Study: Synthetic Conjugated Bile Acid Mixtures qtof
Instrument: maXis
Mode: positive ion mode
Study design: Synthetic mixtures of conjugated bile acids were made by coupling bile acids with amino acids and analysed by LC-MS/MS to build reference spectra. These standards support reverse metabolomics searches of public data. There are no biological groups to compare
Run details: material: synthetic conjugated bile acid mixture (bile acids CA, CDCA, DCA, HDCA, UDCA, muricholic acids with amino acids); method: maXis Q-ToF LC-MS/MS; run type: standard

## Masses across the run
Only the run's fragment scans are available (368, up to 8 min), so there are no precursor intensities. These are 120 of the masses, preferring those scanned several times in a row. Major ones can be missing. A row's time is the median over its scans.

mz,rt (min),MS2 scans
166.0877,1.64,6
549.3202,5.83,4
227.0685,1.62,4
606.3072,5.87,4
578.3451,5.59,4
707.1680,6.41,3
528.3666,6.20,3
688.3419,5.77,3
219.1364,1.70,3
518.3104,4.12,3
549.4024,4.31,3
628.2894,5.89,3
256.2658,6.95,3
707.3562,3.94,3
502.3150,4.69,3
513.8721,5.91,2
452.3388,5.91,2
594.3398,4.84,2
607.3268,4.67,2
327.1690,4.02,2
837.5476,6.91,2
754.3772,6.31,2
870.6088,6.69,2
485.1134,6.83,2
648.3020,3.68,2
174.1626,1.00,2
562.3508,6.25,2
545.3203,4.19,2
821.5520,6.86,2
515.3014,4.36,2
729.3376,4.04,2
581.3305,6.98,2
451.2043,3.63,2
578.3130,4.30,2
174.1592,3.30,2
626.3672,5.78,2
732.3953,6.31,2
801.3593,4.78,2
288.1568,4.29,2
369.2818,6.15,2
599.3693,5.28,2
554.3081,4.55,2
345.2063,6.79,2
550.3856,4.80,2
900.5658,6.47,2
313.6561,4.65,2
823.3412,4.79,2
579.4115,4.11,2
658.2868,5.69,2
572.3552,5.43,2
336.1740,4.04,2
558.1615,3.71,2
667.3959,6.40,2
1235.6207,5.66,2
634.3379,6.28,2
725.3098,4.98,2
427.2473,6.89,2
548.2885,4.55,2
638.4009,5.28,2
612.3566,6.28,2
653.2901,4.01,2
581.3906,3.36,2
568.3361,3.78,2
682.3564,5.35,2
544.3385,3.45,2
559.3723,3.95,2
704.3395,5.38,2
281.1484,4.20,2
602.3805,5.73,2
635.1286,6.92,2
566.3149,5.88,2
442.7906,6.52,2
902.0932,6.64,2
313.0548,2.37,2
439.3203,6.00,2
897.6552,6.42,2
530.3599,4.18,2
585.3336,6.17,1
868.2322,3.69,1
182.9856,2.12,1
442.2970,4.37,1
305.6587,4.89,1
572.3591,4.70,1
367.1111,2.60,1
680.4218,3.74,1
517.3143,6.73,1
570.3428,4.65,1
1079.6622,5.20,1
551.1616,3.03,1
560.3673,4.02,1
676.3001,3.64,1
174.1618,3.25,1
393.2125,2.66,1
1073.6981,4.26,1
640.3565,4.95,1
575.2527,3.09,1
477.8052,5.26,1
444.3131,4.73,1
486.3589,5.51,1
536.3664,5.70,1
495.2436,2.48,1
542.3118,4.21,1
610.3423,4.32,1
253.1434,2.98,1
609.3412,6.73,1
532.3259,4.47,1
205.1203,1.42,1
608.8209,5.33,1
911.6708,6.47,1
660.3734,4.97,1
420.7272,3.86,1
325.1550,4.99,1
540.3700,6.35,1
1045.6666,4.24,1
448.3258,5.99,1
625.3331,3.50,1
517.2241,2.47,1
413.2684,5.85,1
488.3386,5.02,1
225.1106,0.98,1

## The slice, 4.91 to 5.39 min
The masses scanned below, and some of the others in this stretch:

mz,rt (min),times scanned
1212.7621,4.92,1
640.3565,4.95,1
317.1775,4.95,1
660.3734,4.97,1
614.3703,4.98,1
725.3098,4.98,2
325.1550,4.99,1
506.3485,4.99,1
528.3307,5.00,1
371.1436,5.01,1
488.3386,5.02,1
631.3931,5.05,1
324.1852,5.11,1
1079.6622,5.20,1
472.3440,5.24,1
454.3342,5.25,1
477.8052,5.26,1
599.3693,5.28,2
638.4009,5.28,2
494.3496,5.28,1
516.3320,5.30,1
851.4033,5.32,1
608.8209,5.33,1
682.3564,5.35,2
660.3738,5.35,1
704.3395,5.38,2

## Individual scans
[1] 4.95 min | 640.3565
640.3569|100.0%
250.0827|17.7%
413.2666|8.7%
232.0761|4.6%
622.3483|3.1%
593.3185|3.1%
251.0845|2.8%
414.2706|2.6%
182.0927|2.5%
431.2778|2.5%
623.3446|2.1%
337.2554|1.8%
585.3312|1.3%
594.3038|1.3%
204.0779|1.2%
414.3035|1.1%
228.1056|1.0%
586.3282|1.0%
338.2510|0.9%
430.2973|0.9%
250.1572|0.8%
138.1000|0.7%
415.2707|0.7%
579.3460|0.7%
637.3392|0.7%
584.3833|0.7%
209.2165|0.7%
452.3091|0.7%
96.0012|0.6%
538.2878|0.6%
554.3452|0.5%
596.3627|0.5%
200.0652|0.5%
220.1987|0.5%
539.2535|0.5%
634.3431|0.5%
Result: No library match. Ranked ion formulas (unconfirmed): C39H47FN3O4+ 0.81. If right, neutral C39H46FN3O4, [M+H]+. If C39H47FN3O4+: assigned product ions: 622.3483 C39H45FN3O3+, 594.3038 C38H41FNO4+, 593.3185 C38H42FN2O3+, 586.3282 C39H41FN3O+, 579.3460 C38H44FN2O2+, 250.0827 C11H12N3O4+, 182.0927 C8H12N3O2+. Neutral losses: H2O to 622.3483.

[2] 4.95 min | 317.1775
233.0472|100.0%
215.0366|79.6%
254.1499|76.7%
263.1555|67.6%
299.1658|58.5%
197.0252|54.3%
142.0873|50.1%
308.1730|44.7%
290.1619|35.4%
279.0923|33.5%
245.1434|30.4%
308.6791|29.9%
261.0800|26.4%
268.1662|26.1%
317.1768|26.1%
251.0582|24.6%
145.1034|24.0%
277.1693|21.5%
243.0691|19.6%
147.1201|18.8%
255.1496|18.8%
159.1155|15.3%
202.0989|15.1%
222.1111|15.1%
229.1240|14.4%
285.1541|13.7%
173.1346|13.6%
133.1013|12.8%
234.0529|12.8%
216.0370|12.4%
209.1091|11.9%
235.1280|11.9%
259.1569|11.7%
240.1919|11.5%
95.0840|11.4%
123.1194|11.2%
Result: Tentative composition C19H25O4+. The call may need more than this one scan. Some main peaks are unassigned, so the spectrum may be mixed.

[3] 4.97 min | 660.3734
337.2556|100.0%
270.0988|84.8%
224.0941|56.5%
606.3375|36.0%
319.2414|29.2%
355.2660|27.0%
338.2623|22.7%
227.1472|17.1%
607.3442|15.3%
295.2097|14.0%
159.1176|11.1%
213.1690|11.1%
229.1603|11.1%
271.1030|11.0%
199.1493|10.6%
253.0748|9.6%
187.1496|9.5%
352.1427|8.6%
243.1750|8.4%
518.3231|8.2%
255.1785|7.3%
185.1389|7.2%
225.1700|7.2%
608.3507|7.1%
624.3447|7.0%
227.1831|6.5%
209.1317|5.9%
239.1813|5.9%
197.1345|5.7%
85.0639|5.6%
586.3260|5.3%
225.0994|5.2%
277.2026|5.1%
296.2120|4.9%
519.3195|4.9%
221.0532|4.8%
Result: [M+H]+ of C36H53NO10; a weak lead is CC(=O)OCOc1ccc(CC(NC(=O)CCC(C)C2CCC3C4C(O)CC5CC(O)CCC5(C)C4CC(O)C23C)C(=O)O)cc1O or something close to it. (p = 0.51).
Chance of each structure for C36H53NO10 [M+H]+: CC(=O)OCOc1ccc(CC(NC(=O)CCC(C)C2CCC3C4C(O)CC5CC(O)CCC5(C)C4CC(O)C23C)C(=O)O)cc1O, p=26%; none of these, p=74%
Peak formulas, by exact mass: m/z 608.3507 C32H50NO10+ (loss of C4H4); m/z 519.3195 C26H47O10+; m/z 355.2660 C24H35O2+; m/z 352.1427 C17H22NO7+; m/z 337.2556 C24H33O+; m/z 295.2097 C21H27O+; m/z 277.2026 C14H29O5+; m/z 270.0988 C12H16NO6+; m/z 255.1785 C18H23O+; m/z 243.1750 C17H23O+; m/z 239.1813 C18H23+; m/z 229.1603 C16H21O+; m/z 227.1831 C17H23+; m/z 224.0941 C11H14NO4+; m/z 199.1493 C15H19+; m/z 197.1345 C15H17+; m/z 187.1496 C14H19+; m/z 159.1176 C12H15+

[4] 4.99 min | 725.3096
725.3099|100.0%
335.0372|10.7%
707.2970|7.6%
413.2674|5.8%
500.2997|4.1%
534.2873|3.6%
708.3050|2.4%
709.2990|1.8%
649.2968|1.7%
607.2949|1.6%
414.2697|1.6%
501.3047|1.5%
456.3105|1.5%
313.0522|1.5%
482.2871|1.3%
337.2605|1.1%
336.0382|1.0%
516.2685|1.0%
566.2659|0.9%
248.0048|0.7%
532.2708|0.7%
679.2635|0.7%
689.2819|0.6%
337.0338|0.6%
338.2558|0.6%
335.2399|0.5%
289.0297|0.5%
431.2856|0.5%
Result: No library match. Ranked ion formulas (unconfirmed): C38H46FN2O11+ 0.75; C41H45N2O10+ 0.21. If right, neutral C38H45FN2O11, [M+H]+. If C38H46FN2O11+: assigned product ions: 707.2970 C38H44FN2O10+, 679.2635 C37H40FO11+, 649.2968 C36H42FN2O8+, 566.2659 C28H40NO11+, 338.2558 C16H36NO6+.

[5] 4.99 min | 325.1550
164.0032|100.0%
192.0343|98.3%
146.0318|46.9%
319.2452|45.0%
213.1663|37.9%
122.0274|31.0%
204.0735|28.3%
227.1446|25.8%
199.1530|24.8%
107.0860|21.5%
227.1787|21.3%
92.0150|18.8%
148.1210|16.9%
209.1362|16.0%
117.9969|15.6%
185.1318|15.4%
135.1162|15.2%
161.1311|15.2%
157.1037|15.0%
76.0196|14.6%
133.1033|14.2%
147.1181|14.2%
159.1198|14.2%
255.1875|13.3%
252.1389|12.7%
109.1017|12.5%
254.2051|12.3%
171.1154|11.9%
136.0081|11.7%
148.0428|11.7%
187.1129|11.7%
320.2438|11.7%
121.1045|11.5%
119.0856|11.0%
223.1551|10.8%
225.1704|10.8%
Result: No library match. Formula: undetermined. Neutral losses: H3PO4 to 227.1787. Low-mass fragments fit 147.1181 C11H15+, 133.1033 C10H13+.

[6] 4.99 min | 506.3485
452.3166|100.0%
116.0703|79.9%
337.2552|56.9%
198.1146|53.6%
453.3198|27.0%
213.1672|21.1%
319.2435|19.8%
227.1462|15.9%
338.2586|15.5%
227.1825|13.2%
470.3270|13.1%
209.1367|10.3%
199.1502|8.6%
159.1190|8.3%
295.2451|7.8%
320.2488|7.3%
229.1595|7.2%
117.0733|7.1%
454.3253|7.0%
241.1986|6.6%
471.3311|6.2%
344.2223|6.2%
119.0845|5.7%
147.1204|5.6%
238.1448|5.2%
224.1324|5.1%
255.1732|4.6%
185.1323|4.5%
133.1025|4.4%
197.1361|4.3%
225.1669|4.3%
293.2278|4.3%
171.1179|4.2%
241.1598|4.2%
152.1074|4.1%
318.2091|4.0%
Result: [M+H]+ of Pro-CA (C29H47NO6); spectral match. C1C(O)CCC2(C)C1CC(O)C1C2CC(O)C2(C)C(C(C)CCC(=O)N3CCCC3C(=O)O)CCC12.
Peak formulas, by exact mass: m/z 470.3270 C29H44NO4+ (loss of 2 H2O); m/z 295.2451 C22H31+; m/z 241.1986 C18H25+; m/z 238.1448 C13H20NO3+; m/z 229.1595 C16H21O+; m/z 227.1825 C17H23+; m/z 227.1462 C16H19O+; m/z 225.1669 C17H21+; m/z 213.1672 C16H21+; m/z 199.1502 C15H19+; m/z 198.1146 C10H16NO3+ from *C(C)CCC(=O)N1CCCC1C(=O)O; m/z 185.1323 C14H17+; m/z 171.1179 C13H15+; m/z 159.1190 C12H15+; m/z 133.1025 C10H13+; m/z 116.0703 C5H10NO2+ from *N1CCCC1C(=O)O

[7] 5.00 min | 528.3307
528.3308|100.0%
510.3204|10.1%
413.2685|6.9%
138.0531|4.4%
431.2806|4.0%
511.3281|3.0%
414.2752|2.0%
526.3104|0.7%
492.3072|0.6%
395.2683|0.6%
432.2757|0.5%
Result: Appears at about the same time as scan 6, and together they fit one molecule, C29H47NO6, as [M+H]+ there and [M+Na]+ here. That would make the ion C29H47NNaO6+.
Peak formulas, by exact mass: m/z 528.3308 C29H47NNaO6+ (precursor); m/z 510.3204 C29H45NNaO5+ (loss of H2O); m/z 138.0531 C5H9NNaO2+

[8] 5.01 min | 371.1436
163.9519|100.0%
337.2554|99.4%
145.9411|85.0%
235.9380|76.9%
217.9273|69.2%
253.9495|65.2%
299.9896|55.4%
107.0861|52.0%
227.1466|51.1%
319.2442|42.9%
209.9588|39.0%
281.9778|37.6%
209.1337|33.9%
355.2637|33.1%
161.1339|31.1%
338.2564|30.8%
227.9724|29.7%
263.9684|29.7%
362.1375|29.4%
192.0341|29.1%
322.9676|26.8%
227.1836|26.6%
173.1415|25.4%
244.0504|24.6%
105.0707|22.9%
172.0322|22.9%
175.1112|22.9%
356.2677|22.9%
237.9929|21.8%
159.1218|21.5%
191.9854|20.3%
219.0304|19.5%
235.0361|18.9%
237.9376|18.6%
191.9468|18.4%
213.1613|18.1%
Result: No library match. Formula: undetermined. Low-mass fragments fit 161.1339 C12H17+, 107.0861 C8H11+, 105.0707 C8H9+.

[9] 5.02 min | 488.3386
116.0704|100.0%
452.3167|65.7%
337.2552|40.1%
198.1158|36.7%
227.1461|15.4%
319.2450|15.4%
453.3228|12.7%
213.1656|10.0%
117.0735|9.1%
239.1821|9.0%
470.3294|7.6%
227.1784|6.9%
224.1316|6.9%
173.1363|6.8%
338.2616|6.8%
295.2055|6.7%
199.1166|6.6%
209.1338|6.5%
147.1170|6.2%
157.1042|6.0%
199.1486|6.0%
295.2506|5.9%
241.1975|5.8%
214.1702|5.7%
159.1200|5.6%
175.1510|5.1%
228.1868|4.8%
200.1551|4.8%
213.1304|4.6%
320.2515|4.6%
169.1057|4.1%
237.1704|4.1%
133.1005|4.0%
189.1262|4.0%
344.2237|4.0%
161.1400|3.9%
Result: Comes out with scan 6, and together they fit one molecule, C29H47NO6, as [M+H]+ there and [M+H-H2O]+ here. That would make the ion C29H46NO5+.
Peak formulas, by exact mass: m/z 470.3294 C29H44NO4+ (loss of H2O); m/z 452.3167 C29H42NO3+ (loss of 2 H2O); m/z 337.2552 C24H33O+; m/z 295.2055 C21H27O+; m/z 241.1975 C18H25+; m/z 239.1821 C18H23+; m/z 237.1704 C11H25O5+; m/z 227.1461 C16H19O+; m/z 224.1316 C12H18NO3+; m/z 213.1656 C16H21+; m/z 213.1304 C15H17O+; m/z 209.1338 C16H17+; m/z 199.1486 C15H19+; m/z 175.1510 C13H19+; m/z 147.1170 C11H15+; m/z 116.0704 C5H10NO2+

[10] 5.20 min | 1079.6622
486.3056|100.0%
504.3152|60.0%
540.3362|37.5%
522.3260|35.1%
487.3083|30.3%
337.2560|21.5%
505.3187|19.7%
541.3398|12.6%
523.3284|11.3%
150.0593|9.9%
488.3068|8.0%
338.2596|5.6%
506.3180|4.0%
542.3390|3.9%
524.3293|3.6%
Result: Composition C58H99N2O12S2+; not identified further. (p = 0.97).
Peak formulas, by exact mass: m/z 150.0593 C5H12NO2S+

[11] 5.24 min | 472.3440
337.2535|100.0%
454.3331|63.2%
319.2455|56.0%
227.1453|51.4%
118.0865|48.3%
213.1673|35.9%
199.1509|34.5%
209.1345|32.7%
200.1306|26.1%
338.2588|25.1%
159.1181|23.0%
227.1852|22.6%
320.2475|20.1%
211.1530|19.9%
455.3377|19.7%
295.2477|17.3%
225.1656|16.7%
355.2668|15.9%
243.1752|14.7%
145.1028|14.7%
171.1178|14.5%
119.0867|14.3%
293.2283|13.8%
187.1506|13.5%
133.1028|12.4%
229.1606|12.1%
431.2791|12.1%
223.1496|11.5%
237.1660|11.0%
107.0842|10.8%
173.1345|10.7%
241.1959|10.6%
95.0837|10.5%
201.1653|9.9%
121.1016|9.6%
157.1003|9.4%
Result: Composition C29H46NO4+; not identified further. (p = 1.00). Likely class: Steroids and steroid derivatives.
Peak formulas, by exact mass: m/z 454.3331 C29H44NO3+ (loss of H2O); m/z 355.2668 C24H35O2+; m/z 337.2535 C24H33O+; m/z 293.2283 C22H29+; m/z 243.1752 C17H23O+; m/z 241.1959 C18H25+; m/z 237.1660 C18H21+; m/z 229.1606 C16H21O+; m/z 227.1453 C16H19O+; m/z 225.1656 C17H21+; m/z 223.1496 C17H19+; m/z 213.1673 C16H21+; m/z 209.1345 C16H17+; m/z 201.1653 C15H21+; m/z 200.1306 C10H18NO3+; m/z 199.1509 C15H19+; m/z 187.1506 C14H19+; m/z 173.1345 C13H17+; m/z 171.1178 C13H15+; m/z 159.1181 C12H15+; m/z 145.1028 C11H13+; m/z 133.1028 C10H13+; m/z 121.1016 C9H13+; m/z 119.0867 C9H11+; m/z 118.0865 C5H12NO2+

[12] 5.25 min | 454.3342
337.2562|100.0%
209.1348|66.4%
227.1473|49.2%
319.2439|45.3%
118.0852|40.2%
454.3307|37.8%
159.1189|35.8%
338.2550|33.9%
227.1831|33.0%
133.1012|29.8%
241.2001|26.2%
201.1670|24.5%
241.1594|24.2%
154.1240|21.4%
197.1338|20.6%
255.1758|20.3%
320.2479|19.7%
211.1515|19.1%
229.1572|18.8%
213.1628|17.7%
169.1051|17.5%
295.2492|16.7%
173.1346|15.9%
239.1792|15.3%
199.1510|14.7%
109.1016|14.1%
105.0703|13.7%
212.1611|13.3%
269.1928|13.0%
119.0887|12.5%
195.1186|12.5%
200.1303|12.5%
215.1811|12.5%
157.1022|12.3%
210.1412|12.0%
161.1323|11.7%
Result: Tentative composition C29H44NO3+. (p = 0.86).
Peak formulas, by exact mass: m/z 454.3307 C29H44NO3+ (precursor); m/z 337.2562 C24H33O+; m/z 319.2439 C24H31+; m/z 269.1928 C19H25O+; m/z 255.1758 C18H23O+; m/z 241.1594 C17H21O+; m/z 239.1792 C18H23+; m/z 227.1831 C17H23+; m/z 215.1811 C16H23+; m/z 211.1515 C16H19+; m/z 209.1348 C16H17+; m/z 201.1670 C15H21+; m/z 200.1303 C10H18NO3+; m/z 199.1510 C15H19+; m/z 197.1338 C15H17+; m/z 195.1186 C15H15+; m/z 173.1346 C13H17+; m/z 161.1323 C12H17+; m/z 159.1189 C12H15+; m/z 157.1022 C12H13+; m/z 154.1240 C9H16NO+; m/z 133.1012 C10H13+; m/z 109.1016 C8H13+; m/z 105.0703 C8H9+

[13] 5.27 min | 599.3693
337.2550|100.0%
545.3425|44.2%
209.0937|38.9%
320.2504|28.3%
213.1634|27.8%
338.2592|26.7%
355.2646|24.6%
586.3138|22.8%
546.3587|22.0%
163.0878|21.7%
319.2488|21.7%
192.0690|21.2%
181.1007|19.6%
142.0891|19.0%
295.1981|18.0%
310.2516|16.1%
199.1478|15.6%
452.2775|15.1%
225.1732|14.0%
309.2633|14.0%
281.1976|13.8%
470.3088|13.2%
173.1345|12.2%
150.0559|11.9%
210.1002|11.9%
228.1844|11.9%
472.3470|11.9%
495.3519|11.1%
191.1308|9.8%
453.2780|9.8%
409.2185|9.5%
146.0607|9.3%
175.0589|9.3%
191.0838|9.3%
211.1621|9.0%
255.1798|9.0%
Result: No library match. Formula: undetermined. Neutral losses: 3 H2O to 545.3425. Low-mass fragments fit 173.1345 C13H17+.

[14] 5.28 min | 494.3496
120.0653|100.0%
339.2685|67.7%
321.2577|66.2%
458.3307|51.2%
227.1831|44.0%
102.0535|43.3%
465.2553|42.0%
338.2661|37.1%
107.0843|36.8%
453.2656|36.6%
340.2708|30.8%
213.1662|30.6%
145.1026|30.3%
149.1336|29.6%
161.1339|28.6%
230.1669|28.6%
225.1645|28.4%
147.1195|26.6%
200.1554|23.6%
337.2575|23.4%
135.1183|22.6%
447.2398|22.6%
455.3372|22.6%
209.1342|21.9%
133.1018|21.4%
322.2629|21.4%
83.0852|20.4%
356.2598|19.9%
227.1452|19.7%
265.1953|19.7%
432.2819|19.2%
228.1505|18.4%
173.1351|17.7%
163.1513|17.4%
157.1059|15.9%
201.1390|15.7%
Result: Likely formula C28H47NO6 ([M+H]+, ion C28H48NO6+).

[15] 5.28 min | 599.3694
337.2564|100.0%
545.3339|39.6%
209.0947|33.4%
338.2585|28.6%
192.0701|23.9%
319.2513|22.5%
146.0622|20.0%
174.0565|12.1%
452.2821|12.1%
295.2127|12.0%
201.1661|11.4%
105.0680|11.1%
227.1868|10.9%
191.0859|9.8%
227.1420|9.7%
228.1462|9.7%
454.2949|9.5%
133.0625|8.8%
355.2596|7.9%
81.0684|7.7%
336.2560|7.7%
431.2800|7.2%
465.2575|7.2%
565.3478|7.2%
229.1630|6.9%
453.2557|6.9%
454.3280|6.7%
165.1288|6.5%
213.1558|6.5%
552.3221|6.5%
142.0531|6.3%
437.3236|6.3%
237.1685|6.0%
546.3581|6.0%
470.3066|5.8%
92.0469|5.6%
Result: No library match. Formula: undetermined.

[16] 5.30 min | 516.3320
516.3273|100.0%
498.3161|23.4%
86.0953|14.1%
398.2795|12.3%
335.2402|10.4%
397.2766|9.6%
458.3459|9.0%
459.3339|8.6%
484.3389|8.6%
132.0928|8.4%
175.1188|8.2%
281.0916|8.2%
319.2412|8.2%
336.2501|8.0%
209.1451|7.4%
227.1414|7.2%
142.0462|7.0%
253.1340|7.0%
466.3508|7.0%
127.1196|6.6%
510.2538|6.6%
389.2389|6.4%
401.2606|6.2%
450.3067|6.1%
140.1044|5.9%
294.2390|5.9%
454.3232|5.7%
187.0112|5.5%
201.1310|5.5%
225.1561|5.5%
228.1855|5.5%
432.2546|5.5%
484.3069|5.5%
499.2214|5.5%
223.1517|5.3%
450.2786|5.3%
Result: Appears at about the same time as scan 14, and the two masses fit one molecule, C28H47NO6, as [M+H]+ there and [M+Na]+ here. From this scan alone: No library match. Formula: undetermined. Neutral losses: CH4O to 484.3069.

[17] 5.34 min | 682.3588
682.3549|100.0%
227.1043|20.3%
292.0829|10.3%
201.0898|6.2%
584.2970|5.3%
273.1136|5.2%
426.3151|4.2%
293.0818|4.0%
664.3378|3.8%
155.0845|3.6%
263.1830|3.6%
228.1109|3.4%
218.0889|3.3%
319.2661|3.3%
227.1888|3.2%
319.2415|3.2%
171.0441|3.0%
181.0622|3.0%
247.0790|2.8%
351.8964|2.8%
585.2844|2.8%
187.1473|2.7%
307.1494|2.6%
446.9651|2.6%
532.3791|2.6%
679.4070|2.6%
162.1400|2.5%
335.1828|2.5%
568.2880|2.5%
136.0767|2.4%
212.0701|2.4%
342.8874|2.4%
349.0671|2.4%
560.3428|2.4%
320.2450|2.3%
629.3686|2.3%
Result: [M+Na]+ of C36H53NO10; a weak lead is CC(=O)OCOc1ccc(CC(NC(=O)CCC(C)C2CCC3C4C(O)CC5CC(O)CCC5(C)C4CC(O)C23C)C(=O)O)cc1O or something close to it. This ion alone may not settle the call. (p = 0.51).
Peak formulas, by exact mass: m/z 682.3549 C36H53NNaO10+ (precursor); m/z 629.3686 C36H53O9+ (loss of NNaO); m/z 568.2880 C30H43NNaO8+; m/z 320.2450 C16H34NO5+; m/z 319.2661 C21H35O2+; m/z 263.1830 C20H23+; m/z 228.1109 C7H18NO7+; m/z 227.1043 C13H16NaO2+; m/z 212.0701 C11H11NNaO2+; m/z 201.0898 C11H14NaO2+; m/z 181.0622 C11H10NaO+; m/z 136.0767 C8H10NO+

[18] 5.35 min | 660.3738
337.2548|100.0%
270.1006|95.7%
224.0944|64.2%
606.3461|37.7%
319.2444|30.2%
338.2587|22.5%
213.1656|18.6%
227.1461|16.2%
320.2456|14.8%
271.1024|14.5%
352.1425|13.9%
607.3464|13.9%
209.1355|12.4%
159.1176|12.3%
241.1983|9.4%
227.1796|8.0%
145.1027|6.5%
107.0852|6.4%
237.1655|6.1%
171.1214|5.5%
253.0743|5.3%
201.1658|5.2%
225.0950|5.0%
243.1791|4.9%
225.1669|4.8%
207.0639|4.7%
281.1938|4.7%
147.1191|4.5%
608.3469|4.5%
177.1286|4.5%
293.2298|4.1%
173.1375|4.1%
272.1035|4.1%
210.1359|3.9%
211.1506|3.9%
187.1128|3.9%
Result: Appears at about the same time as scan 17, and the two masses fit one molecule, C36H53NO10, as [M+Na]+ there and [M+H]+ here. The ion is then C36H54NO10+.
Peak formulas, by exact mass: m/z 606.3461 C36H48NO7+ (loss of 3 H2O); m/z 352.1425 C17H22NO7+; m/z 337.2548 C24H33O+; m/z 319.2444 C24H31+; m/z 293.2298 C22H29+; m/z 281.1938 C20H25O+; m/z 270.1006 C12H16NO6+; m/z 253.0743 C12H13O6+; m/z 241.1983 C18H25+; m/z 237.1655 C18H21+; m/z 227.1796 C17H23+; m/z 227.1461 C16H19O+; m/z 225.1669 C17H21+; m/z 224.0944 C11H14NO4+; m/z 213.1656 C16H21+; m/z 209.1355 C16H17+; m/z 201.1658 C15H21+; m/z 177.1286 C12H17O+; m/z 159.1176 C12H15+; m/z 147.1191 C11H15+; m/z 145.1027 C11H13+; m/z 107.0852 C8H11+

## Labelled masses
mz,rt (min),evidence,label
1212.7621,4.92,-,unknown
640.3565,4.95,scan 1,unknown
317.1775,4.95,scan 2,tentatively C19H25O4+ (the spectrum may be mixed)
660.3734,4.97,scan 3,"tentatively CC(=O)OCOc1ccc(CC(NC(=O)CCC(C)C2CCC3C4C(O)CC5CC(O)CCC5(C)C4CC(O)C23C)C(=O)O)cc1O or an isomer, C36H53NO10 [M+H]+"
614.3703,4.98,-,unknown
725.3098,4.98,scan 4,unknown
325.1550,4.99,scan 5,unknown
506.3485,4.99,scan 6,"putatively Pro-CA, C29H47NO6 [M+H]+"
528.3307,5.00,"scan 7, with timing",probably [M+Na]+ of the molecule that gives 506.3485 (putatively Pro-CA)
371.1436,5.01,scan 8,unknown
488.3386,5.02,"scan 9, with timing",probably [M+H-H2O]+ of the molecule that gives 506.3485 (putatively Pro-CA)
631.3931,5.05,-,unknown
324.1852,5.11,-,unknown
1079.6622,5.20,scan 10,C58H99N2O12S2+
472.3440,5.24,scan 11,C29H46NO4+
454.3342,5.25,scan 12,tentatively C29H44NO3+
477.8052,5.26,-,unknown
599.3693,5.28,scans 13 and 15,unknown
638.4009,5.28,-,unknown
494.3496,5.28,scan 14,probably C28H47NO6 [M+H]+
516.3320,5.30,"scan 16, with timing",probably [M+Na]+ of the molecule that gives 494.3496 (C28H47NO6)
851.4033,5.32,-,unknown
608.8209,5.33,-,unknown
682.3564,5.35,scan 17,"tentatively CC(=O)OCOc1ccc(CC(NC(=O)CCC(C)C2CCC3C4C(O)CC5CC(O)CCC5(C)C4CC(O)C23C)C(=O)O)cc1O or an isomer, C36H53NO10 [M+Na]+"
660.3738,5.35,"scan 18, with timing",probably [M+H]+ of the molecule that gives 682.3564 (C36H53NO10)
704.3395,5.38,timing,probably [M+2Na-H]+ of the molecule that gives 682.3564 (C36H53NO10)

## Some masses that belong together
- At 4.99 min, 3 masses probably come from one molecule, putatively Pro-CA (C29H47NO6): 506.3485 [M+H]+, 528.3307 [M+Na]+ and 488.3386 [M+H-H2O]+.
- At 5.28 min, 2 masses probably come from one molecule, C28H47NO6: 494.3496 [M+H]+ and 516.3320 [M+Na]+.
- At 5.35 min, 3 masses probably come from one molecule, tentatively CC(=O)OCOc1ccc(CC(NC(=O)CCC(C)C2CCC3C4C(O)CC5CC(O)CCC5(C)C4CC(O)C23C)C(=O)O)cc1O or an isomer (C36H53NO10): 682.3564 [M+Na]+, 660.3738 [M+H]+ and 704.3395 [M+2Na-H]+.